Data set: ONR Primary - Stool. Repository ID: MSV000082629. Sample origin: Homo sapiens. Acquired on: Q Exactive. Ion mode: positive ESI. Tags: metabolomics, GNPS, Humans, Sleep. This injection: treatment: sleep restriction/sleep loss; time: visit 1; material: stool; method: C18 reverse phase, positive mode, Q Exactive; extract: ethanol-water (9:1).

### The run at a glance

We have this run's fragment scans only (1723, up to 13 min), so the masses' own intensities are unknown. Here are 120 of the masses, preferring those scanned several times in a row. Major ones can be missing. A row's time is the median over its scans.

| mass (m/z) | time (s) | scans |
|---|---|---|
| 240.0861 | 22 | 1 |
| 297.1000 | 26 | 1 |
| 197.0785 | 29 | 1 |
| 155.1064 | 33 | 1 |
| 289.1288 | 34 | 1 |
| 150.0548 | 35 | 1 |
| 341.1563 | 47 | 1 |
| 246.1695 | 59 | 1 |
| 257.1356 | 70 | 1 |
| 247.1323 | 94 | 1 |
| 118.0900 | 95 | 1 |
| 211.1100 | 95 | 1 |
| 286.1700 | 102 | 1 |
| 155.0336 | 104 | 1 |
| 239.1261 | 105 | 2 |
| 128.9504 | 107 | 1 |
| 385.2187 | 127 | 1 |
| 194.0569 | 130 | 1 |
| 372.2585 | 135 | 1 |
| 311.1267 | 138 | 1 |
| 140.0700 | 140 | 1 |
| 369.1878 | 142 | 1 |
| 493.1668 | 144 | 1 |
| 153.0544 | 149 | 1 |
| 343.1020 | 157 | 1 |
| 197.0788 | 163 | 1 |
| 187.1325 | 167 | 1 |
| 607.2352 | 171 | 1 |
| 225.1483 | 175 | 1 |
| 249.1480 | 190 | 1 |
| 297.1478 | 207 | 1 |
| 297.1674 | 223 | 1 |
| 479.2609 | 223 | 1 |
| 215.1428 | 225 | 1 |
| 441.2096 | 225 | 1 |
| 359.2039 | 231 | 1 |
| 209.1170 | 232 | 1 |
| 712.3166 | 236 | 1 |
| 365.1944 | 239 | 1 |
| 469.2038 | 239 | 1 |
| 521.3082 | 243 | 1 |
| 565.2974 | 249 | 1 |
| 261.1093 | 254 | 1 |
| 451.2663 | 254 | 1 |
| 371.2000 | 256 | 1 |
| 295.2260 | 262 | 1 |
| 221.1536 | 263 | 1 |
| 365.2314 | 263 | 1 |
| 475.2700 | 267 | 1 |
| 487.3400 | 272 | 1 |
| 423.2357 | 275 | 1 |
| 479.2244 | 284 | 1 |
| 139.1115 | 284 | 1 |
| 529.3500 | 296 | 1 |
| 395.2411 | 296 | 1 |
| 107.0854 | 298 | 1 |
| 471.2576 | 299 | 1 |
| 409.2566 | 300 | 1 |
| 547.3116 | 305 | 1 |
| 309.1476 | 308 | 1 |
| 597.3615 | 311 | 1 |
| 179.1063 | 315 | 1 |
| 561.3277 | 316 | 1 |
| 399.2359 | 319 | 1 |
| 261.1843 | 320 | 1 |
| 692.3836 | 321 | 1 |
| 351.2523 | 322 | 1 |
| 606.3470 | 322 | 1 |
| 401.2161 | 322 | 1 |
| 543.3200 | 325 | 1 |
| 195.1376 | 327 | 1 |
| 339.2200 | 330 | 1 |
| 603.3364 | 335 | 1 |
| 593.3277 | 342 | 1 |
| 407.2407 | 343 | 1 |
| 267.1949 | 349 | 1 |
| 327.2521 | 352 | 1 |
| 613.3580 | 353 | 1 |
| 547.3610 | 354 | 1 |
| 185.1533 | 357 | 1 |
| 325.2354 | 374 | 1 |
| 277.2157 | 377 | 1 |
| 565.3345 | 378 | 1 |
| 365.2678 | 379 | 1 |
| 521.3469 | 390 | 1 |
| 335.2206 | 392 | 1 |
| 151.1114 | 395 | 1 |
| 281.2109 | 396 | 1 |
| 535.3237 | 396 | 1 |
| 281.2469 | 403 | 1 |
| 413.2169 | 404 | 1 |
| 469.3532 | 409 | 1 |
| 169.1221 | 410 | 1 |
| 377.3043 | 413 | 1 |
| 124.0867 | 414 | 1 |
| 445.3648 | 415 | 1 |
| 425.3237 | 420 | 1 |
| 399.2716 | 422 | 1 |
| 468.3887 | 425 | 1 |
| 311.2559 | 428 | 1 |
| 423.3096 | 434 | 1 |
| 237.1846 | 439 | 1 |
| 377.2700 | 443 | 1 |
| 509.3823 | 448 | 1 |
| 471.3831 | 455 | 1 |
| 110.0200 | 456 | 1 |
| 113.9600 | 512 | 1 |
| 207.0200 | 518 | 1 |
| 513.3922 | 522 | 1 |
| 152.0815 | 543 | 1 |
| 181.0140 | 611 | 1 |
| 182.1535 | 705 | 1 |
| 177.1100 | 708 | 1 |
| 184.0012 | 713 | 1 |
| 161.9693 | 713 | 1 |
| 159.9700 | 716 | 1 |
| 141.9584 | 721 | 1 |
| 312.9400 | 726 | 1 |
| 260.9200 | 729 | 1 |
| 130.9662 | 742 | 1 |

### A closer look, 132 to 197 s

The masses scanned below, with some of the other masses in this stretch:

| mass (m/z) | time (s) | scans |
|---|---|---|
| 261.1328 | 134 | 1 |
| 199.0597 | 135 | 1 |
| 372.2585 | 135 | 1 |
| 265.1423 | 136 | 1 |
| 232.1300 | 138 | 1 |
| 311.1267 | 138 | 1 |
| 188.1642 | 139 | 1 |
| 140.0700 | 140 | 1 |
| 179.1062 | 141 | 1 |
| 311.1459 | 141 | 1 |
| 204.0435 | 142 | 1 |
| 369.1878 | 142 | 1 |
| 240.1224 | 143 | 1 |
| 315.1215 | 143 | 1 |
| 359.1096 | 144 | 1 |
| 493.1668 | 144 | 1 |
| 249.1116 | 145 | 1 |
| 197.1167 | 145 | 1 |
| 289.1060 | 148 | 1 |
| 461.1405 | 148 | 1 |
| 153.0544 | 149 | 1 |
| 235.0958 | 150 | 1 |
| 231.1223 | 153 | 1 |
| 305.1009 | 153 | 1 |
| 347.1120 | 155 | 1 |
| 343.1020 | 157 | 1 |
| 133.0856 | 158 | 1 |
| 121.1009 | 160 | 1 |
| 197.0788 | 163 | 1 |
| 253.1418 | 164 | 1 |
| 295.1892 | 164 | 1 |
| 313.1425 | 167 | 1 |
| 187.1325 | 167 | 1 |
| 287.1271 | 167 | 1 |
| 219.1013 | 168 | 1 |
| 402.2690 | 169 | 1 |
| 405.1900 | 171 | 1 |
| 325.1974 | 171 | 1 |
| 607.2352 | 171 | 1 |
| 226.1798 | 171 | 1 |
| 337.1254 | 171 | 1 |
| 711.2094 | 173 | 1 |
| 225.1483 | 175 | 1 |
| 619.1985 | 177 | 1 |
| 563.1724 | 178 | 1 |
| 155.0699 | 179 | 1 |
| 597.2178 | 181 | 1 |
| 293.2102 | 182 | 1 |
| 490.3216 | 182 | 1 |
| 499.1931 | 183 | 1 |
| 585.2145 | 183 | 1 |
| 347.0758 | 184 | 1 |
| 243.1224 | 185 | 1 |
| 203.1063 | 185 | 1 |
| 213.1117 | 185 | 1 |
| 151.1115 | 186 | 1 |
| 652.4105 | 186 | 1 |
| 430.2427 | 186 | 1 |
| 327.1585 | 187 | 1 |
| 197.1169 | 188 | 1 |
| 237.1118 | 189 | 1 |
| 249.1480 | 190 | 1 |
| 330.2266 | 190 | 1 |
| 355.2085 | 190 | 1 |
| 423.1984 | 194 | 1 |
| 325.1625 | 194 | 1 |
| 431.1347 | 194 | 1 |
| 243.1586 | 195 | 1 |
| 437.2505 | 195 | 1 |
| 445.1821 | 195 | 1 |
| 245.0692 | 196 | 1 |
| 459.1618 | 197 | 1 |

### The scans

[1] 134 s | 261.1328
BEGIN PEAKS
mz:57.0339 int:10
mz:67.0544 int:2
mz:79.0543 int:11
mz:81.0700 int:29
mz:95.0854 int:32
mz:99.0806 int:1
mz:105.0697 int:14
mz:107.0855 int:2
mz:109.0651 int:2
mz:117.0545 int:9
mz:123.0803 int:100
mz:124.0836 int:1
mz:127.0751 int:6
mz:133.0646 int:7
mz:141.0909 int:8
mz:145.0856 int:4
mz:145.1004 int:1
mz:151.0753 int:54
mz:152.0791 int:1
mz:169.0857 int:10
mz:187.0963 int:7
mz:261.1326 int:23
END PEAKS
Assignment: Ion formula C12H21O6+; adduct and structure open. Confidence 0.99.
Fragment ions: 57.0339 C3H5O+; 79.0543 C6H7+; 81.0700 C6H9+; 95.0854 C7H11+; 105.0697 C8H9+; 117.0545 C5H9O3+; 127.0751 C7H11O2+; 133.0646 C9H9O+; 141.0909 C8H13O2+; 145.0856 C7H13O3+; 151.0753 C9H11O2+; 169.0857 C9H13O3+ loss of C3H8O3; 187.0963 C9H15O4+ loss of C3H6O2; 261.1326 precursor

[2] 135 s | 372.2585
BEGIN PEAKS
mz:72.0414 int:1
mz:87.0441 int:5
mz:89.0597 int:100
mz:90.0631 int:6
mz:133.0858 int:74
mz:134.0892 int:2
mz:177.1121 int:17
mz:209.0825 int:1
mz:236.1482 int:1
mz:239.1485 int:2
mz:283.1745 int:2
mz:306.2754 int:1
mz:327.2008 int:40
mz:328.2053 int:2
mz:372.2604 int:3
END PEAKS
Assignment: Likely formula C16H34O8 ([M+NH4]+, ion C16H38NO8+). Confidence 0.94.
Fragment ions: 87.0441 C4H7O2+; 89.0597 C4H9O2+; 133.0858 C6H13O3+; 177.1121 C8H17O4+; 327.2008 C14H31O8+ loss of C2H7N; 372.2604 precursor
Candidates for C16H34O8 [M+NH4]+, with the chance of each: CCOCCOCCOCCOCCOCCOCCOCCO, p=20%; something else, p=80%

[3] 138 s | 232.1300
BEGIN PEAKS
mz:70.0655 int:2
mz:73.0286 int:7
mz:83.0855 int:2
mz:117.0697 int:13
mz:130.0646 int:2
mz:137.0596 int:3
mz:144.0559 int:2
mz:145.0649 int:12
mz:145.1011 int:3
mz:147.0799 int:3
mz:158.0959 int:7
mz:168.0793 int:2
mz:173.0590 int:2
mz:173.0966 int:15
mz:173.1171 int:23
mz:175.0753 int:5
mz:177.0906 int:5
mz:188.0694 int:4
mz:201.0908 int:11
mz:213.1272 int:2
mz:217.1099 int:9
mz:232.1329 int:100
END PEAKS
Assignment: Likely formula C14H17NO2 ([M+H]+, ion C14H18NO2+). Confidence 0.74.
Fragment ions: 70.0655 C4H8N+; 73.0286 C3H5O2+; 83.0855 C6H11+; 117.0697 C9H9+; 130.0646 C9H8N+; 137.0596 C8H9O2+ loss of C6H9N; 145.0649 C10H9O+ loss of C4H9NO; 145.1011 C11H13+ loss of C3H5NO2; 147.0799 C10H11O+ loss of C4H7NO; 158.0959 C11H12N+ loss of C3H6O2; 173.0590 C11H9O2+ loss of C3H9N; 173.0966 C12H13O+ loss of C2H5NO; 175.0753 C11H11O2+ loss of C3H7N; 177.0906 C11H13O2+ loss of C3H5N; 201.0908 C13H13O2+ loss of CH5N; 217.1099 C13H15NO2+•; 232.1329 precursor

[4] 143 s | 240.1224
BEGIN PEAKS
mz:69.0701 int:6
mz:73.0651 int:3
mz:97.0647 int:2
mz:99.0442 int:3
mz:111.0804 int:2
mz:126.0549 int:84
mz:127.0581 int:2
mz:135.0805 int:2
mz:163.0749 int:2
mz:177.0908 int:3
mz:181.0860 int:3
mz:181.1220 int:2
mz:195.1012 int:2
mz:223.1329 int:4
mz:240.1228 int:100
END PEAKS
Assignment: Ion formula C12H18NO4+; adduct and structure open. Confidence 1.00.
Fragment ions: 69.0701 C5H9+; 73.0651 C4H9O+; 126.0549 C6H8NO2+; 240.1228 precursor

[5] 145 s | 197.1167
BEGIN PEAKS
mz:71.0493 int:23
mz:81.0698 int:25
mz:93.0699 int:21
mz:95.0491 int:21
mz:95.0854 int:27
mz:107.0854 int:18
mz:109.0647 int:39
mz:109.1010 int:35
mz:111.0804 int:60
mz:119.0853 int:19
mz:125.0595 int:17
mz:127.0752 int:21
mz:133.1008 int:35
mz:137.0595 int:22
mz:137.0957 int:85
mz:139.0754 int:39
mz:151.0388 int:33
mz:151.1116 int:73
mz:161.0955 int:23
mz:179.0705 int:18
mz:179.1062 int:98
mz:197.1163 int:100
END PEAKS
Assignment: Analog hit: 5-(6-Methyl-6-hydroxyheptyl)furan-2(5H)-one | CC(C)(O)CCCCCC1C=CC(=O)O1 | [M+H-H2O]+ | delta +1.9793 | +O -CH2. (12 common, 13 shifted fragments) Ion formula C11H17O3+. The link is tentative.
Fragment ions: 71.0493 C4H7O+; 81.0698 C6H9+; 93.0699 C7H9+; 95.0491 C6H7O+; 95.0854 C7H11+; 107.0854 C8H11+ loss of C3H6O3; 109.0647 C7H9O+ loss of C4H8O2; 109.1010 C8H13+ loss of C3H4O3; 111.0804 C7H11O+ loss of C4H6O2; 119.0853 C9H11+ loss of C2H6O3; 125.0595 C7H9O2+ loss of C4H8O; 133.1008 C10H13+ loss of CH2O2 + H2O; 137.0595 C8H9O2+ loss of C3H8O; 137.0957 C9H13O+ loss of C2H4O2; 139.0754 C8H11O2+ loss of C3H6O; 151.1116 C10H15O+ loss of CH2O2; 161.0955 C11H13O+ loss of 2 H2O; 179.1062 C11H15O2+ loss of H2O; 197.1163 precursor

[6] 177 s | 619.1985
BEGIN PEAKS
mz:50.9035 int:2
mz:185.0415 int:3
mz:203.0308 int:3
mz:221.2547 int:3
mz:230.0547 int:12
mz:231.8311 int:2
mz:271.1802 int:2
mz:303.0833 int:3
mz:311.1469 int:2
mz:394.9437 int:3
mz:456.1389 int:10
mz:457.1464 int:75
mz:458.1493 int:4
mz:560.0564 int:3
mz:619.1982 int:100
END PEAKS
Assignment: Likely formula C28H36O14 ([M+Na]+, ion C28H36NaO14+). Confidence 0.97.
Fragment ions: 185.0415 C6H10NaO5+; 230.0547 C11H11NaO4+•; 303.0833 C14H16NaO6+; 456.1389 C22H25NaO9+•; 457.1464 C22H26NaO9+; 619.1982 precursor
Candidates for C28H36O14 [M+Na]+, with the chance of each: COc1cc(C=CCO)cc(OC)c1OC(CO)C(=O)c1cc(OC)c(OC2OC(CO)C(O)C(O)C2O)c(OC)c1 (in silico), p=17%; COc1cc(C(=O)C2COC(c3cc(OC)c(OC4OC(CO)C(O)C(O)C4O)c(OC)c3)C2CO)cc(OC)c1O, p=4%; COc1cc(C2OCC(C(=O)c3c(OC)cc(OC4OC(CO)C(O)C(O)C4O)cc3OC)C2CO)cc(OC)c1O, p=3%; something else, p=76%

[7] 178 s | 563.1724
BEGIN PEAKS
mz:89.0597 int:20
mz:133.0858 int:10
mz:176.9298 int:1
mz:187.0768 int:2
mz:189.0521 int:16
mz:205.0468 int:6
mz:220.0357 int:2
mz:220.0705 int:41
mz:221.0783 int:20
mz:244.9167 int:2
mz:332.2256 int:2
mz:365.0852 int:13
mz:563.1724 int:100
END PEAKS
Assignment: Likely formula C25H32O13 ([M+Na]+, ion C25H32NaO13+). Confidence 0.97.
Fragment ions: 89.0597 C4H9O2+; 133.0858 C6H13O3+; 189.0521 C9H10NaO3+; 205.0468 C9H10NaO4+; 220.0705 C10H13NaO4+•; 221.0783 C10H14NaO4+; 563.1724 precursor

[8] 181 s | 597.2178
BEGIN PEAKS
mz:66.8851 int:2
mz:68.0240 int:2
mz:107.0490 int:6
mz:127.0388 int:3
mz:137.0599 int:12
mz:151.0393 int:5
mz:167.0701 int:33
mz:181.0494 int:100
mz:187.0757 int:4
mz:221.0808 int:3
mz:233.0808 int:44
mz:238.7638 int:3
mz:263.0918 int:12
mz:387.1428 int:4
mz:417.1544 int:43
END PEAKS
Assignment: Appears at about the same time as scan 6, and together they fit one molecule, C28H36O14, as [M+Na]+ there and [M+H]+ here. Tentatively COc1cc(C(=O)C2COC(c3cc(OC)c(OC4OC(CO)C(O)C(O)C4O)c(OC)c3)C2CO)cc(OC)c1O or a related isomer (C28H36O14, [M+H]+). Confidence 0.51.
Fragment ions: 107.0490 C7H7O+; 137.0599 C8H9O2+; 151.0393 C8H7O3+; 167.0701 C9H11O3+; 181.0494 C9H9O4+; 233.0808 C13H13O4+; 263.0918 C14H15O5+; 387.1428 C21H23O7+; 417.1544 C22H25O8+

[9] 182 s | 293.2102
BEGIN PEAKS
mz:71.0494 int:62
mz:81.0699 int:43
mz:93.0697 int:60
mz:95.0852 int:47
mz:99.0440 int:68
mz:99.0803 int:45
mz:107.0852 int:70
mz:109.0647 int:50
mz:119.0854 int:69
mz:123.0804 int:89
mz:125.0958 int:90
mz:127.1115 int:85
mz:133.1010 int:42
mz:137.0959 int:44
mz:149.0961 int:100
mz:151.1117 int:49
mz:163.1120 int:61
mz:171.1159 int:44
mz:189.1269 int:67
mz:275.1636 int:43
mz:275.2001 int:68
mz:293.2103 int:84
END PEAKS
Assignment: Ion formula C18H29O3+; adduct and structure open. Confidence 1.00.
Fragment ions: 71.0494 C4H7O+; 81.0699 C6H9+; 93.0697 C7H9+; 95.0852 C7H11+; 99.0440 C5H7O2+; 99.0803 C6H11O+; 107.0852 C8H11+; 109.0647 C7H9O+; 119.0854 C9H11+; 127.1115 C8H15O+; 133.1010 C10H13+; 137.0959 C9H13O+; 149.0961 C10H13O+; 151.1117 C10H15O+; 163.1120 C11H15O+; 189.1269 C13H17O+; 275.2001 C18H27O2+ loss of H2O; 293.2103 precursor

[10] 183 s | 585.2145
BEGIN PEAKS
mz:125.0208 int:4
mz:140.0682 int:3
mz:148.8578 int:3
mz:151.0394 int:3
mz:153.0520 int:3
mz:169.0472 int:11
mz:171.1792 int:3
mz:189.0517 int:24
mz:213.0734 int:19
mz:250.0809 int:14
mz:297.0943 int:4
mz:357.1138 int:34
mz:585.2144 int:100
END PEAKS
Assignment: Likely formula C25H38O14 ([M+Na]+, ion C25H38NaO14+). Confidence 0.97.
Fragment ions: 125.0208 C4H6NaO3+; 151.0394 C8H7O3+; 153.0520 C6H10NaO3+; 169.0472 C6H10NaO4+; 189.0517 C9H10NaO3+; 213.0734 C8H14NaO5+; 250.0809 C11H15NaO5+•; 297.0943 C12H18NaO7+; 585.2144 precursor
Candidates for C25H38O14 [M+Na]+, with the chance of each: CCOC(=O)CC(C)(O)CC(=O)OCC1OC(Oc2c(OC)cc(CC(O)CO)cc2OC)C(O)C(O)C1O (in silico), p=18%; something else, p=82%

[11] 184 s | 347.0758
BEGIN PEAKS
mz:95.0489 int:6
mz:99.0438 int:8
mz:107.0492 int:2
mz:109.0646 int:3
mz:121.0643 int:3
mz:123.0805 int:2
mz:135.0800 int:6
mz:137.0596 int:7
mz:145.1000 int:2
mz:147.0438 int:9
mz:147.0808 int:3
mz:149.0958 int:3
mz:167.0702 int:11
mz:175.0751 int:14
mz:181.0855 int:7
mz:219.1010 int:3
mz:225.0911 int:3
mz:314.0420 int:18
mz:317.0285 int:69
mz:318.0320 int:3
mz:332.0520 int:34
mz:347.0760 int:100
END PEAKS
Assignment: The ion is best explained as C17H15O8+.
Fragment ions: 95.0489 C6H7O+; 99.0438 C5H7O2+; 109.0646 C7H9O+; 121.0643 C8H9O+; 137.0596 C8H9O2+; 147.0438 C9H7O2+; 167.0702 C9H11O3+; 175.0751 C11H11O2+; 314.0420 C16H10O7+•; 317.0285 C15H9O8+ loss of C2H6; 332.0520 C16H12O8+•; 347.0760 precursor

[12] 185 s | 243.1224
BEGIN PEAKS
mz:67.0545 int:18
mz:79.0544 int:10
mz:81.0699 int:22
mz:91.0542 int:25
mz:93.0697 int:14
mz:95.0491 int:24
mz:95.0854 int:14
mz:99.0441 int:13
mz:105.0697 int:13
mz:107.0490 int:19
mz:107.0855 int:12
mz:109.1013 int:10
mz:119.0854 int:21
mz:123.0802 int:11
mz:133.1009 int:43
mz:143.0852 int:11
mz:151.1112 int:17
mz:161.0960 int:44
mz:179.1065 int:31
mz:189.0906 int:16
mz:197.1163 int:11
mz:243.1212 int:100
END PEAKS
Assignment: Ion formula C12H19O5+; adduct and structure open. Confidence 1.00.
Fragment ions: 67.0545 C5H7+; 79.0544 C6H7+; 81.0699 C6H9+; 91.0542 C7H7+; 93.0697 C7H9+; 95.0491 C6H7O+; 95.0854 C7H11+; 99.0441 C5H7O2+; 105.0697 C8H9+; 107.0490 C7H7O+; 107.0855 C8H11+; 109.1013 C8H13+; 119.0854 C9H11+; 133.1009 C10H13+; 143.0852 C11H11+; 151.1112 C10H15O+ loss of C2H4O4; 161.0960 C11H13O+; 179.1065 C11H15O2+ loss of CH2O2 + H2O; 189.0906 C12H13O2+ loss of 3 H2O; 197.1163 C11H17O3+ loss of CH2O2; 243.1212 precursor

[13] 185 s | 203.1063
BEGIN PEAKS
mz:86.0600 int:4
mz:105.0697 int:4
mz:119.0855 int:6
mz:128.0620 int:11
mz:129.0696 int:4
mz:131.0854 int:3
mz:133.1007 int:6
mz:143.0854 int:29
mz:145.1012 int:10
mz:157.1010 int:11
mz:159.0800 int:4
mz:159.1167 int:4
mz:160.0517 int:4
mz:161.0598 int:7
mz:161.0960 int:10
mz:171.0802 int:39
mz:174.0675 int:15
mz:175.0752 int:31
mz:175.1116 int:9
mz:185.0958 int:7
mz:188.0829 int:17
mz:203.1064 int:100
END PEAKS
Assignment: Ion formula C13H15O2+; adduct and structure open. Confidence 1.00.
Fragment ions: 105.0697 C8H9+ loss of C5H6O2; 119.0855 C9H11+ loss of C4H4O2; 128.0620 C10H8+•; 129.0696 C10H9+ loss of C3H6O2; 131.0854 C10H11+ loss of C3H4O2; 133.1007 C10H13+ loss of C3H2O2; 143.0854 C11H11+ loss of C2H4O2; 145.1012 C11H13+ loss of C2H2O2; 157.1010 C12H13+ loss of CH2O2; 159.0800 C11H11O+ loss of C2H4O; 159.1167 C12H15+ loss of CO2; 160.0517 C10H8O2+•; 161.0598 C10H9O2+ loss of C3H6; 161.0960 C11H13O+ loss of C2H2O; 171.0802 C12H11O+ loss of CH4O; 174.0675 C11H10O2+•; 175.0752 C11H11O2+ loss of C2H4; 175.1116 C12H15O+ loss of CO; 185.0958 C13H13O+ loss of H2O; 188.0829 C12H12O2+•; 203.1064 precursor

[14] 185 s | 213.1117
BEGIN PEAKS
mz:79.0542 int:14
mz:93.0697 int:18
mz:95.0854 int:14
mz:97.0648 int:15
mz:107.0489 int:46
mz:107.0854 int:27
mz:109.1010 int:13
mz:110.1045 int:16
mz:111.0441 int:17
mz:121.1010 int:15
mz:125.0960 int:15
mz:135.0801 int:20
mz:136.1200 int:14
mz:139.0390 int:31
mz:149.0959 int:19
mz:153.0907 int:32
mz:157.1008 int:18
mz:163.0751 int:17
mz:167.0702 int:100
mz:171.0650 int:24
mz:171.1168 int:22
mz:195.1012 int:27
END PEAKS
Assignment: Ion formula C11H17O4+; adduct and structure open. Confidence 1.00.
Fragment ions: 79.0542 C6H7+; 93.0697 C7H9+; 95.0854 C7H11+; 97.0648 C6H9O+; 107.0489 C7H7O+; 107.0854 C8H11+; 109.1010 C8H13+; 111.0441 C6H7O2+; 139.0390 C7H7O3+ loss of C4H10O; 149.0959 C10H13O+ loss of CH2O2 + H2O; 153.0907 C9H13O2+ loss of C2H4O2; 163.0751 C10H11O2+; 167.0702 C9H11O3+ loss of C2H6O; 171.0650 C8H11O4+ loss of C3H6; 195.1012 C11H15O3+ loss of H2O

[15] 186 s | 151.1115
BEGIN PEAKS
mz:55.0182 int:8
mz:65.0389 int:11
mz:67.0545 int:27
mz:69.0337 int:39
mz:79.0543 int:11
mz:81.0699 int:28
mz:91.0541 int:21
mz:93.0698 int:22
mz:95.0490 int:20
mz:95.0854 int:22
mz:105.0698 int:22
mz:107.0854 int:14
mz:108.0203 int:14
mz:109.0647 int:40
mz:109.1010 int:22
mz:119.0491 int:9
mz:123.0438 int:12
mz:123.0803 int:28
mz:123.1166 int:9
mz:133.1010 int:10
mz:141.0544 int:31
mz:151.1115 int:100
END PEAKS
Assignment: Ion formula C10H15O+; adduct and structure open. Confidence 1.00.
Fragment ions: 55.0182 C3H3O+ loss of C7H12; 65.0389 C5H5+ loss of C5H10O; 67.0545 C5H7+ loss of C5H8O; 69.0337 C4H5O+ loss of C6H10; 79.0543 C6H7+ loss of C4H8O; 81.0699 C6H9+ loss of C4H6O; 91.0541 C7H7+ loss of C3H8O; 93.0698 C7H9+ loss of C3H6O; 95.0490 C6H7O+ loss of C4H8; 95.0854 C7H11+ loss of C3H4O; 105.0698 C8H9+ loss of C2H6O; 107.0854 C8H11+ loss of C2H4O; 109.0647 C7H9O+ loss of C3H6; 109.1010 C8H13+ loss of C2H2O; 123.1166 C9H15+ loss of CO; 133.1010 C10H13+ loss of H2O; 151.1115 precursor

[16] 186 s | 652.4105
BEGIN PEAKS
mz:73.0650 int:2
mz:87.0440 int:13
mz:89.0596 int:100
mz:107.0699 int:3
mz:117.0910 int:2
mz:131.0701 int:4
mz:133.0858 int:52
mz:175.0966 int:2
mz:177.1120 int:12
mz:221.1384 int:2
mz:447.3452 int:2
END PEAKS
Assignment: Formula C28H58O15, ion [M+NH4]+. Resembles HO-PEG14-OH (OCCOCCOCCOCCOCCOCCOCCOCCOCCOCCOCCOCCOCCOCCO) but not peak for peak; possibly an isomer.
Fragment ions: 73.0650 C4H9O+; 87.0440 C4H7O2+; 89.0596 C4H9O2+; 117.0910 C6H13O2+; 131.0701 C6H11O3+; 133.0858 C6H13O3+; 175.0966 C8H15O4+; 177.1120 C8H17O4+; 221.1384 C10H21O5+

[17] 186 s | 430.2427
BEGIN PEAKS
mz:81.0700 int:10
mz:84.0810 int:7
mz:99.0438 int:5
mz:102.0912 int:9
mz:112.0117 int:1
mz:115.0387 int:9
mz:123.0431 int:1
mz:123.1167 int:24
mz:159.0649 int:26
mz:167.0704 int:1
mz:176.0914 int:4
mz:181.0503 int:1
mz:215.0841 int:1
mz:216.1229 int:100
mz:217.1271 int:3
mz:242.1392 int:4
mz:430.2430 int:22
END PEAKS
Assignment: Ion formula C21H36NO8+; adduct and structure open. Confidence 0.99.
Fragment ions: 81.0700 C6H9+; 84.0810 C5H10N+; 99.0438 C5H7O2+; 102.0912 C5H12NO+; 115.0387 C5H7O3+; 123.1167 C9H15+; 159.0649 C7H11O4+; 216.1229 C10H18NO4+; 430.2430 precursor

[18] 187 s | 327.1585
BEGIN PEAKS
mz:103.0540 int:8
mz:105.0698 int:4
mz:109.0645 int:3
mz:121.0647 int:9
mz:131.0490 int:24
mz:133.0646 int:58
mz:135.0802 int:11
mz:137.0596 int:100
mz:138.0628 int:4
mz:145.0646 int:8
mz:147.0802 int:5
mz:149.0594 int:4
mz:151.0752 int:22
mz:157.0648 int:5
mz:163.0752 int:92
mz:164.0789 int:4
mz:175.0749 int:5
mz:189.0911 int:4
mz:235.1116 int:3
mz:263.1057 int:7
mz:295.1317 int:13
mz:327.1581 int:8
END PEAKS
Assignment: Ion formula C20H23O4+; adduct and structure open. Confidence 1.00.
Fragment ions: 103.0540 C8H7+; 105.0698 C8H9+; 121.0647 C8H9O+; 131.0490 C9H7O+; 133.0646 C9H9O+; 137.0596 C8H9O2+; 145.0646 C10H9O+; 147.0802 C10H11O+; 151.0752 C9H11O2+; 157.0648 C11H9O+; 163.0752 C10H11O2+; 175.0749 C11H11O2+; 263.1057 C18H15O2+; 295.1317 C19H19O3+ loss of CH4O; 327.1581 precursor

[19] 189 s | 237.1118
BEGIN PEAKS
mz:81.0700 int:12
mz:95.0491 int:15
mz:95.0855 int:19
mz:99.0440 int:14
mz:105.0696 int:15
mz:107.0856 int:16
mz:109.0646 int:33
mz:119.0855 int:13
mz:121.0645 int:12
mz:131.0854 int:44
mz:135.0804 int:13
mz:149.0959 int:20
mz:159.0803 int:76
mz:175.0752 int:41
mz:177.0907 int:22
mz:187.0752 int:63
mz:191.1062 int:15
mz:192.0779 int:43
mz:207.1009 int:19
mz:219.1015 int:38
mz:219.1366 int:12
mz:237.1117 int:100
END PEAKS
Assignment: Ion formula C13H17O4+; adduct and structure open. Confidence 1.00.
Fragment ions: 81.0700 C6H9+; 95.0491 C6H7O+; 95.0855 C7H11+; 99.0440 C5H7O2+; 105.0696 C8H9+; 107.0856 C8H11+; 109.0646 C7H9O+; 119.0855 C9H11+; 121.0645 C8H9O+; 131.0854 C10H11+; 149.0959 C10H13O+ loss of C3H4O3; 159.0803 C11H11O+ loss of C2H6O3; 175.0752 C11H11O2+ loss of C2H6O2; 177.0907 C11H13O2+ loss of C2H4O2; 187.0752 C12H11O2+; 191.1062 C12H15O2+ loss of CH2O2; 192.0779 C11H12O3+•; 207.1009 C12H15O3+ loss of CH2O; 219.1015 C13H15O3+ loss of H2O; 237.1117 precursor

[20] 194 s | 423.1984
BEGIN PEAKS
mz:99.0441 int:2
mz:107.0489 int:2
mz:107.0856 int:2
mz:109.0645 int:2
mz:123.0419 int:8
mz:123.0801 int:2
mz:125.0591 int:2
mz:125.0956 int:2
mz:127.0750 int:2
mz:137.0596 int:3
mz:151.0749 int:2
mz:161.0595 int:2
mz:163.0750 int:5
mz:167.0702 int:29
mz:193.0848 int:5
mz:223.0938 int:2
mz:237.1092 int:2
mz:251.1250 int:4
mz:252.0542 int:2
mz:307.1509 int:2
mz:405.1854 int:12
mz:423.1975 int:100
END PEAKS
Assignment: Small ions: 127.0750 C7H11O2+, 125.0591 C7H9O2+, 109.0645 C7H9O+, 107.0856 C8H11+, 107.0489 C7H7O+, 99.0441 C5H7O2+.

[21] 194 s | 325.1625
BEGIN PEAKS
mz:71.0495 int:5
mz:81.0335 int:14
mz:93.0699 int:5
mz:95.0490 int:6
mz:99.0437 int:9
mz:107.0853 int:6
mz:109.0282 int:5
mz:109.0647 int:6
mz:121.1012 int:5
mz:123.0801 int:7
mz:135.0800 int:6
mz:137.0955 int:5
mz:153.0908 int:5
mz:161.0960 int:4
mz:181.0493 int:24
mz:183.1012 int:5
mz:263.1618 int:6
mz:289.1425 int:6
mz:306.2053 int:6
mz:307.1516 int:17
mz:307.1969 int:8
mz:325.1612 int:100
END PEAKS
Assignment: Tentative composition C15H26NaO6+. Confidence 0.56.
Fragment ions: 71.0495 C4H7O+; 81.0335 C5H5O+; 93.0699 C7H9+; 95.0490 C6H7O+; 99.0437 C5H7O2+; 107.0853 C8H11+; 109.0282 C6H5O2+; 109.0647 C7H9O+; 137.0955 C9H13O+; 153.0908 C9H13O2+; 161.0960 C11H13O+; 183.1012 C10H15O3+; 263.1618 C14H24NaO3+ loss of CH2O3; 307.1516 C15H24NaO5+ loss of H2O; 325.1612 precursor

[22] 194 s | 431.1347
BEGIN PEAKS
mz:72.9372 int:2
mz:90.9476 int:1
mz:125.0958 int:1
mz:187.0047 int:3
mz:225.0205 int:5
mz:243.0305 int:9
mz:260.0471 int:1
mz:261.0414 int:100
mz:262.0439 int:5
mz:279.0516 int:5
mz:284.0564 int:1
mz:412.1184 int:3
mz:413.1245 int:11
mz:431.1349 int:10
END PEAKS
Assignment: Tentative composition C22H23O9+. A better scan would help confirm this.

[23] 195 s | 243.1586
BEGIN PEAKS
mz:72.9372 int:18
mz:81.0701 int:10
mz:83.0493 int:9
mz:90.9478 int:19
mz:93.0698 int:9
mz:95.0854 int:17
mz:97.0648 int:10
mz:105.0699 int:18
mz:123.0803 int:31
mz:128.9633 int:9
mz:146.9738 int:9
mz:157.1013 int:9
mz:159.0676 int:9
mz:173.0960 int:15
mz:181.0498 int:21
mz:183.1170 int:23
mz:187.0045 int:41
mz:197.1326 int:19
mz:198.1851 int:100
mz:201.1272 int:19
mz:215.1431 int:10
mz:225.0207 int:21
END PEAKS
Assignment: Tentative composition C13H23O4+. Another ion of the same compound would help confirm this. Some main peaks are unassigned, so the spectrum may be mixed.

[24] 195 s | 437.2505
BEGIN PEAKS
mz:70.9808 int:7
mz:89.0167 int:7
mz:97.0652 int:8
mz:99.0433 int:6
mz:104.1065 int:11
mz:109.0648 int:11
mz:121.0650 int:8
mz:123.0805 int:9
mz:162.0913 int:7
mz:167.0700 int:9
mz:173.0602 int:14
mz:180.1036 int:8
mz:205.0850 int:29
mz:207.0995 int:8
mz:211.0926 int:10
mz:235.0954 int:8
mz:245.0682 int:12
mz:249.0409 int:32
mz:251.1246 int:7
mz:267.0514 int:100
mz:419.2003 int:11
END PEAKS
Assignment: Small ions: 121.0650 C8H9O+, 109.0648 C7H9O+, 104.1065 C5H14NO+, 97.0652 C6H9O+.

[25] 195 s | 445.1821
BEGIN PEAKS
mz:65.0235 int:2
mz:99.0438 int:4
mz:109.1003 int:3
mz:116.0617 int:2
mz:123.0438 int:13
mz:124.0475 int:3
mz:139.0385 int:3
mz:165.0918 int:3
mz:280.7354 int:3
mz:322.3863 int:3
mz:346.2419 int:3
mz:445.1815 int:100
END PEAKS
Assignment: Tentative composition C22H30NaO8+. Confidence 0.85.
Fragment ions: 65.0235 CH5O3+; 99.0438 C5H7O2+; 109.1003 C8H13+; 116.0617 C9H8+•; 123.0438 C7H7O2+; 139.0385 C7H7O3+; 165.0918 C10H13O2+; 445.1815 precursor

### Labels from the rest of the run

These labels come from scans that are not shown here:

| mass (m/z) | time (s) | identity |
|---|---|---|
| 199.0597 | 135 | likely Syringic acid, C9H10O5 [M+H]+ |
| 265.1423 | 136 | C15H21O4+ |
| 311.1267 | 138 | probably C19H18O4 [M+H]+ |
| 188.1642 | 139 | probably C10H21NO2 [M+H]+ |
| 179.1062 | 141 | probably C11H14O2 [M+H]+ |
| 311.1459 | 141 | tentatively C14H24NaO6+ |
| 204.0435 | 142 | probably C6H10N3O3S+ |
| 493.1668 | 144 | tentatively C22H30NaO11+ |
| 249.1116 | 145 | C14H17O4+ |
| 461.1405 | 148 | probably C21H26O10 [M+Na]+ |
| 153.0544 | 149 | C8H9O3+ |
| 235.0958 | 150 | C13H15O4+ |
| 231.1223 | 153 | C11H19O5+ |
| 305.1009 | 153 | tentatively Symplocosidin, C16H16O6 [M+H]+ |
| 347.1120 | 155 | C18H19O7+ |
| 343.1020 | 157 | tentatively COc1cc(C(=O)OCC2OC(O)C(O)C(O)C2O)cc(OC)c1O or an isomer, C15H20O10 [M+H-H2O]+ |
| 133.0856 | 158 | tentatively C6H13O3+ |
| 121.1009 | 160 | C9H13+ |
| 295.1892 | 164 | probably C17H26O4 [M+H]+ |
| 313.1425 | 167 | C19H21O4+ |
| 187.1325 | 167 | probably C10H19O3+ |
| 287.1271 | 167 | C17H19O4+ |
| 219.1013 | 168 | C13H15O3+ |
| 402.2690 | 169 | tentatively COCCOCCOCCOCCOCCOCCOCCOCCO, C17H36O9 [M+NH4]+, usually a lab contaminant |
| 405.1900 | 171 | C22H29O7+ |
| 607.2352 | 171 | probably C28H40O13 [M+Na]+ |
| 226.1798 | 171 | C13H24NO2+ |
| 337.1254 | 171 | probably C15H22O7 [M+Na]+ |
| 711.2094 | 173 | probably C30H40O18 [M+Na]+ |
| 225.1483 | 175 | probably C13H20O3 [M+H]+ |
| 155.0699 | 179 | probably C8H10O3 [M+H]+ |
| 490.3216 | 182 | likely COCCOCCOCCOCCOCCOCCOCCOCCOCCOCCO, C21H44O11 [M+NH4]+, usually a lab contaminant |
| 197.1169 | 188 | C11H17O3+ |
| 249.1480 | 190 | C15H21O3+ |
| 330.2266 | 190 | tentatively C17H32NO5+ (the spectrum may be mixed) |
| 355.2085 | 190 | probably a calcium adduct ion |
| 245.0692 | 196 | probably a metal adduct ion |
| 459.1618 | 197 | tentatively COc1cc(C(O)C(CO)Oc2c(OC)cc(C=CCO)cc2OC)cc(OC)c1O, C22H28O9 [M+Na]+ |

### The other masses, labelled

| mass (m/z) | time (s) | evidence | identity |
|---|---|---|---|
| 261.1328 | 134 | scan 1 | C12H21O6+ |
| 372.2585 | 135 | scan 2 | probably C16H34O8 [M+NH4]+ |
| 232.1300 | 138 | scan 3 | probably C14H17NO2 [M+H]+ |
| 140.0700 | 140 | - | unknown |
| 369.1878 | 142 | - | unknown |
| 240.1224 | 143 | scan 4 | C12H18NO4+ |
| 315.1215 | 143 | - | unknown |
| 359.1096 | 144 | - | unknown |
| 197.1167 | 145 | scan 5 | C11H17O3+ |
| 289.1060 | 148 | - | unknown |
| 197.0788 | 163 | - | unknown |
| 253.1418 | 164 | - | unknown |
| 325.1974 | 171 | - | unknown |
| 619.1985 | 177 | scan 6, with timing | probably [M+Na]+ of the molecule that gives 597.2178 (C28H36O14) |
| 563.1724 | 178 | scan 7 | probably C25H32O13 [M+Na]+ |
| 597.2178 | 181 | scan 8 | tentatively COc1cc(C(=O)C2COC(c3cc(OC)c(OC4OC(CO)C(O)C(O)C4O)c(OC)c3)C2CO)cc(OC)c1O or an isomer, C28H36O14 [M+H]+ |
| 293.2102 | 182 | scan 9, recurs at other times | C18H29O3+ (perhaps background, or a peak's tail) |
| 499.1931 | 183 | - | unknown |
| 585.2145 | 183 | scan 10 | probably C25H38O14 [M+Na]+ |
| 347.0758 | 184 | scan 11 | C17H15O8+ |
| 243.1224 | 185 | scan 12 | C12H19O5+ |
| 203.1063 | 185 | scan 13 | C13H15O2+ |
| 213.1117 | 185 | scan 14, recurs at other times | C11H17O4+ (perhaps background, or a peak's tail) |
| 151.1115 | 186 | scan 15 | C10H15O+ |
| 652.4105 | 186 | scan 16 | tentatively HO-PEG14-OH or an isomer, C28H58O15 [M+NH4]+, usually a lab contaminant |
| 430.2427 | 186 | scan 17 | C21H36NO8+ |
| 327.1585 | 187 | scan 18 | C20H23O4+ |
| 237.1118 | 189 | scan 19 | C13H17O4+ |
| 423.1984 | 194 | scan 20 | unknown |
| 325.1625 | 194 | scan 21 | tentatively C15H26NaO6+ |
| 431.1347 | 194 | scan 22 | tentatively C22H23O9+ |
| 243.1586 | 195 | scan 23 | tentatively C13H23O4+ (the spectrum may be mixed) |
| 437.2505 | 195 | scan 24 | unknown |
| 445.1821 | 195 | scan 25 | tentatively C22H30NaO8+ |

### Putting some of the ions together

- At 181 s, 2 masses probably come from one molecule, tentatively COc1cc(C(=O)C2COC(c3cc(OC)c(OC4OC(CO)C(O)C(O)C4O)c(OC)c3)C2CO)cc(OC)c1O or an isomer (C28H36O14): 597.2178 [M+H]+ and 619.1985 [M+Na]+.